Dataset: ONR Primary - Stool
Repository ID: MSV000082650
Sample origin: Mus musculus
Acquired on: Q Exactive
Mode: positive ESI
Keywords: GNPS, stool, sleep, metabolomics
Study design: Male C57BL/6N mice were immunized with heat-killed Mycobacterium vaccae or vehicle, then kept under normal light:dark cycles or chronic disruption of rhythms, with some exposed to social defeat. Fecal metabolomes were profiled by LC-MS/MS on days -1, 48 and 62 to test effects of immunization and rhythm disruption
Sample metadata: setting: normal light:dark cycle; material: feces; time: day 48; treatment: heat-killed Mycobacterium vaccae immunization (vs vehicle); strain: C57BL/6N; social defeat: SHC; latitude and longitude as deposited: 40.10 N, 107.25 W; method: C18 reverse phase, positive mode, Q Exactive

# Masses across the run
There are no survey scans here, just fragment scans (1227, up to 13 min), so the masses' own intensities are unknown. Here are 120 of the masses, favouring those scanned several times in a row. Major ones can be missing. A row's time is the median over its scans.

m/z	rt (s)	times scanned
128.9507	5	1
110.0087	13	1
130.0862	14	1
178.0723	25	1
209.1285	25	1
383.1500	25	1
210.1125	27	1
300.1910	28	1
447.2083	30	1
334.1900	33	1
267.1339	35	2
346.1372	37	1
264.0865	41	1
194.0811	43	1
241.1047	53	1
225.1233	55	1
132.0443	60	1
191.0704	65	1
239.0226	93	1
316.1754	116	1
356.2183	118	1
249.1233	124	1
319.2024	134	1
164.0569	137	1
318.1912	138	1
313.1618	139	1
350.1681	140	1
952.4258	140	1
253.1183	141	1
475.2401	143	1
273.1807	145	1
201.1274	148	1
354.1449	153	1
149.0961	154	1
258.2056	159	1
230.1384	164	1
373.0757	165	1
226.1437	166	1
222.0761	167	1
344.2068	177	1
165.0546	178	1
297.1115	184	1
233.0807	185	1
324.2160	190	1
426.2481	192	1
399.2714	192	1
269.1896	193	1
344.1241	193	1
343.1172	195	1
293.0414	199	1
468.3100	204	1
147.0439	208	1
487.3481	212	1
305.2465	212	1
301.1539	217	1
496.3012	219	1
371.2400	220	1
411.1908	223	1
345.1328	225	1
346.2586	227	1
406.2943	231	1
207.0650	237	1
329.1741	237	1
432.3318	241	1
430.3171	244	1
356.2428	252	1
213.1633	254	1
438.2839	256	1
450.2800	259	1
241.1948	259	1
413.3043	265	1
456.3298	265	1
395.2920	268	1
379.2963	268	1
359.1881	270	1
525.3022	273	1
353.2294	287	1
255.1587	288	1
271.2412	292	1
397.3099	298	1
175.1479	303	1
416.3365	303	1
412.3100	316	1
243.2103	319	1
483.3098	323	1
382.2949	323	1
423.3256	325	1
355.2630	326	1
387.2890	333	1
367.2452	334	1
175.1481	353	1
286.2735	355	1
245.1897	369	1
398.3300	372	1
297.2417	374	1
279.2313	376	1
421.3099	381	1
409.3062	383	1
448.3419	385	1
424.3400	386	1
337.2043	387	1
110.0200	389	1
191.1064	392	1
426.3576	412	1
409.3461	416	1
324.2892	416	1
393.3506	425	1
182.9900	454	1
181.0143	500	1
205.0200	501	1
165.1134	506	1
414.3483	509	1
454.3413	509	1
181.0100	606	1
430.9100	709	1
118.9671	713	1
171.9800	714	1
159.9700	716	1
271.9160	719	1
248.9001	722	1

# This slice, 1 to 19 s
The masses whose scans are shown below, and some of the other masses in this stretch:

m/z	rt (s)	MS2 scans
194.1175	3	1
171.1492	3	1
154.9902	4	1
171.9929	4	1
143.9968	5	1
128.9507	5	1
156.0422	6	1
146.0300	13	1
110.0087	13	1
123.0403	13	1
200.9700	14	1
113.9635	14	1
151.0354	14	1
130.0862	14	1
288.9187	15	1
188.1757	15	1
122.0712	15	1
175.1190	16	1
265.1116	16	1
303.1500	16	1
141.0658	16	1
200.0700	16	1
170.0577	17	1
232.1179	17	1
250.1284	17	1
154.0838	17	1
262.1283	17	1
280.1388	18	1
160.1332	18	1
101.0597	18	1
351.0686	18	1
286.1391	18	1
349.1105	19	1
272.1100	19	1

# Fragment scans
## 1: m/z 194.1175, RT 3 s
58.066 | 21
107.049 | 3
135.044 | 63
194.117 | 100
Tentatively (4-carboxyphenyl)methyl-trimethylazanium, C[N+](C)(C)Cc1ccc(C(=O)O)cc1 (C11H16NO2, [M]+).
Structure candidates for C11H16NO2 [M]+, most likely first: (4-carboxyphenyl)methyl-trimethylazanium, C[N+](C)(C)Cc1ccc(C(=O)O)cc1 58%; (3-carboxyphenyl)methyl-trimethylazanium, C[N+](C)(C)Cc1cccc(C(=O)O)c1 6%; something else 36%
Peaks: 194.117 C11H16NO2+ precursor; 135.044 C8H7O2+ loss of C3H9N; 107.049 C7H7O+ loss of C4H9NO; 58.066 C3H8N+ loss of C8H8O2

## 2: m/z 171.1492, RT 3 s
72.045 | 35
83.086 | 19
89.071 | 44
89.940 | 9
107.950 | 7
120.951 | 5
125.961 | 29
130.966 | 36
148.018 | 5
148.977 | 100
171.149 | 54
Tentative composition C9H19N2O+. Much of the strong signal is not assigned to this ion.

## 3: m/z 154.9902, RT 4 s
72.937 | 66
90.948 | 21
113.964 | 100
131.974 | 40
Likely inorganic or metal-containing ion.

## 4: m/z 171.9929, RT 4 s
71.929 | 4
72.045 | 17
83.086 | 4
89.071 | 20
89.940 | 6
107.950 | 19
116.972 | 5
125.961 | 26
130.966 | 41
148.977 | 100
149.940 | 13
Likely inorganic or metal-containing ion.

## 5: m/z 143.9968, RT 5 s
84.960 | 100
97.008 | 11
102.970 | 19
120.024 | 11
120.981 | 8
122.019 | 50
Likely inorganic or metal-containing ion. This scan alone may not settle the call.

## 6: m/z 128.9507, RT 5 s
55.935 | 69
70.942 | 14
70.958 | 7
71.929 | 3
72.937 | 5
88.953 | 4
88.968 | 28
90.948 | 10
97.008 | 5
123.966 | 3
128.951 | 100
Likely inorganic or metal-containing ion.

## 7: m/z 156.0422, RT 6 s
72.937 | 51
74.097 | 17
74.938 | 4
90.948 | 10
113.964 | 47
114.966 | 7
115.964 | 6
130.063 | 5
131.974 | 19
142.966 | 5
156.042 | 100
Likely inorganic or metal-containing ion. This scan alone may not settle the call.

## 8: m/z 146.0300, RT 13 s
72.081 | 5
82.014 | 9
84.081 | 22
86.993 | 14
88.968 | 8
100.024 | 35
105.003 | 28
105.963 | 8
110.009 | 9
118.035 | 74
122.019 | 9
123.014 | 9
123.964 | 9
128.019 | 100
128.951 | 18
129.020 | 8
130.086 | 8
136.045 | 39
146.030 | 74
Reads as magnesium adduct ion (MgC3H8NO4+).

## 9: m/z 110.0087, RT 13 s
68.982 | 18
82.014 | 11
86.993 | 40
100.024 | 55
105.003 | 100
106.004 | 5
Reads as magnesium adduct ion (MgC3H4NO2+).

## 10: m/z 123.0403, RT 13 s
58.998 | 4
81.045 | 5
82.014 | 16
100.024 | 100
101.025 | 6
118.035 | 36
Reads as magnesium adduct ion (MgC4H7N2O+).

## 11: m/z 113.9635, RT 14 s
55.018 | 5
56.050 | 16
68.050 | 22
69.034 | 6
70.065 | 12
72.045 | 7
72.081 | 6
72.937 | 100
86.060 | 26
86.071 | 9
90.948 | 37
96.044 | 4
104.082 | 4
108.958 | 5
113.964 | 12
Reads as iron adduct ion (FeC2H4NO+).

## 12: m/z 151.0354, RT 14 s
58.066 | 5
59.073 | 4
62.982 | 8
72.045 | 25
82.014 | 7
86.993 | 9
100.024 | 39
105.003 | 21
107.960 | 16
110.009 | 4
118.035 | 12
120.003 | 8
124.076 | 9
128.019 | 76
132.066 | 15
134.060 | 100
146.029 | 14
Reads as magnesium adduct ion (MgC5H7N2O2+).

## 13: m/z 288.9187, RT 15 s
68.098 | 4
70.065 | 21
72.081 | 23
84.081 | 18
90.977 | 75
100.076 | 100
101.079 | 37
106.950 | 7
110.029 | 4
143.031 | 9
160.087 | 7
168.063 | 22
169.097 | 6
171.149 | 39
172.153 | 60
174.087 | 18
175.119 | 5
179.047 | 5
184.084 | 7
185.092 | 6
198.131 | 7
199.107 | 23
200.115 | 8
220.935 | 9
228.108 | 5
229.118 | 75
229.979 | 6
Likely inorganic or metal-containing ion. This scan alone may not settle the call.

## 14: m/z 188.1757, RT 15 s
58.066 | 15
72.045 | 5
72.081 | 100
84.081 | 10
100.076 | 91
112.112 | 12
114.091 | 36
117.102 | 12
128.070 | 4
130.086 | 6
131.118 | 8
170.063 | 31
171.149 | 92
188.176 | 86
N8-Acetylspermidine, CC(=O)NCCCCNCCCN; C9H21N3O, [M+H]+. No standard was run. Class: Carboximidic acids and derivatives.
Structure candidates for C9H21N3O [M+H]+, most likely first: N8-Acetylspermidine, CC(=O)NCCCCNCCCN 93%; something else 7%
Peaks: 188.176 C9H22N3O+ precursor; 171.149 C9H19N2O+ loss of NH3; 131.118 C6H15N2O+ (piece *NCCCCNC(C)=O); 117.102 C5H13N2O+ loss of C4H9N; 114.091 C6H12NO+ (piece *CCCCNC(C)=O); 112.112 C7H14N+ loss of C2H8N2O; 100.076 C5H10NO+ (piece *CCCNC(C)=O); 84.081 C5H10N+ loss of C4H12N2O; 72.081 C4H10N+ loss of C5H12N2O; 72.045 C3H6NO+ loss of C6H16N2; 58.066 C3H8N+ loss of C6H14N2O

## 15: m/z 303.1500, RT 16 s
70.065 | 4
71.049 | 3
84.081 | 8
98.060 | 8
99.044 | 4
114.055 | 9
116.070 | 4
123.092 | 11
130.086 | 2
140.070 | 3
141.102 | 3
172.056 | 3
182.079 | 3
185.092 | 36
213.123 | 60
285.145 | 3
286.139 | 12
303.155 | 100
Low-mass fragments fit 123.092 C7H11N2+, 116.070 C5H10NO2+, 114.055 C5H8NO2+, 99.044 C5H7O2+, 98.060 C5H8NO+, 84.081 C5H10N+, 70.065 C4H8N+. No formula scored well. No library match.

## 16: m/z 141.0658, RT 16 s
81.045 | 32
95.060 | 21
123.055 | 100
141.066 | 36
Tentatively imidazole propionate, O=C(O)CCc1c[nH]cn1 (C6H8N2O2, [M+H]+). Class: Azoles.
Structure candidates for C6H8N2O2 [M+H]+, most likely first: imidazole propionate, O=C(O)CCc1c[nH]cn1 53%; 2-(1,2-dihydropyrazin-2-yl)acetic acid, O=C(O)CC1C=NC=CN1 5%; something else 42%
Peaks: 141.066 C6H9N2O2+ precursor; 123.055 C6H7N2O+ loss of H2O; 95.060 C5H7N2+ loss of CH2O2; 81.045 C4H5N2+ loss of C2H4O2

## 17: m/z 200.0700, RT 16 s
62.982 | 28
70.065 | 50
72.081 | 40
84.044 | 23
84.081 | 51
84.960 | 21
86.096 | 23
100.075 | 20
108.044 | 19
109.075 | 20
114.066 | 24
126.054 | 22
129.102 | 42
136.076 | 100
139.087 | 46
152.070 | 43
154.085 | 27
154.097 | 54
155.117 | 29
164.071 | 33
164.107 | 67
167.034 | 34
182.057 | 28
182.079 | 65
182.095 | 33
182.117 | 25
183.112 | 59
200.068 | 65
Tentative composition C12H10NO2+.

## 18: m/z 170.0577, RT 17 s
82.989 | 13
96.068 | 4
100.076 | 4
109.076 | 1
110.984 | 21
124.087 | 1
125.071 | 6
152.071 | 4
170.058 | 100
Tentative composition C6H13KNO2+. This ion alone may not settle the call.
Peaks: 170.058 C6H13KNO2+ precursor; 110.984 C3H4KO2+ loss of C3H9N; 100.076 C5H10NO+ loss of CH3KO; 82.989 C2H4KO+ loss of C4H9NO

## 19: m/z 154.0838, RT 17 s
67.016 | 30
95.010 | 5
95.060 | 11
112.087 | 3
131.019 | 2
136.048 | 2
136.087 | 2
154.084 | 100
C6H13NNaO2+; most likely C6H13NO2 as [M+Na]+. No structure assigned. This scan alone may not settle the call.
Structure candidates for C6H13NO2 [M+Na]+, most likely first: Leucine, CC(C)CC(N)C(=O)O 17%; Alanine betaine, CC(C(=O)[O-])[N+](C)(C)C 7%; something else 76%
Peaks: 154.084 C6H13NNaO2+ precursor; 95.010 C3H4NaO2+ loss of C3H9N; 67.016 C2H4NaO+ loss of C4H9NO

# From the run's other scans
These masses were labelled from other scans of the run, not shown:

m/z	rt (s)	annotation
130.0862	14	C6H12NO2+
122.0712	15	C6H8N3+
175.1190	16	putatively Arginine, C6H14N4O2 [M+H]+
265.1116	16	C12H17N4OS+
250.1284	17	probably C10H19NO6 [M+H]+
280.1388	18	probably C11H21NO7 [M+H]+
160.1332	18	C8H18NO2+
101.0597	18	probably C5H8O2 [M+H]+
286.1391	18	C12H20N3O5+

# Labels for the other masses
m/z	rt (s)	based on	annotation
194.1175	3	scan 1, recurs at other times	tentatively (4-carboxyphenyl)methyl-trimethylazanium, C11H16NO2 [M]+, usually a lab contaminant (perhaps background, or a peak's tail)
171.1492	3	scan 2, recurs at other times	tentatively C9H19N2O+ (the spectrum may be mixed) (perhaps background, or a peak's tail)
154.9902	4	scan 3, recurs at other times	probably an inorganic or metal-containing ion (perhaps background, or a peak's tail)
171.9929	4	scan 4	probably an inorganic or metal-containing ion
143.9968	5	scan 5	probably an inorganic or metal-containing ion
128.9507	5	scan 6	probably an inorganic or metal-containing ion
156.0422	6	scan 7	probably an inorganic or metal-containing ion
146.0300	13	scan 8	probably a magnesium adduct ion
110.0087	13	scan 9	probably a magnesium adduct ion
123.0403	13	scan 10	probably a magnesium adduct ion
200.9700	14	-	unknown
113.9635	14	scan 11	probably an iron adduct ion
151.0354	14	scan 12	probably a magnesium adduct ion
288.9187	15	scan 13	probably an inorganic or metal-containing ion
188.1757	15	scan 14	N8-Acetylspermidine, C9H21N3O [M+H]+
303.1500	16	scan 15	unknown
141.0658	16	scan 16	tentatively imidazole propionate, C6H8N2O2 [M+H]+
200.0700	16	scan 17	tentatively C12H10NO2+
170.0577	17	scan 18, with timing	probably [M+K]+ of the molecule that gives 154.0838 (C6H13NO2)
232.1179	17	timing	probably [M+H-H2O]+ of the molecule that gives 250.1284 (C10H19NO6)
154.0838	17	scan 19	probably C6H13NO2 [M+Na]+
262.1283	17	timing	probably [M+H-H2O]+ of the molecule that gives 280.1388 (C11H21NO7)
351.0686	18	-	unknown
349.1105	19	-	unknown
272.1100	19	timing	probably [M+Na]+ of the molecule that gives 250.1284 (C10H19NO6)

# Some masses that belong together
- At 17 s, 3 masses probably come from one molecule, C10H19NO6: 250.1284 [M+H]+, 272.1100 [M+Na]+ and 232.1179 [M+H-H2O]+.
- At 17 s, 2 masses probably come from one molecule, C6H13NO2: 154.0838 [M+Na]+ and 170.0577 [M+K]+.
- At 18 s, 2 masses probably come from one molecule, C11H21NO7: 280.1388 [M+H]+ and 262.1283 [M+H-H2O]+.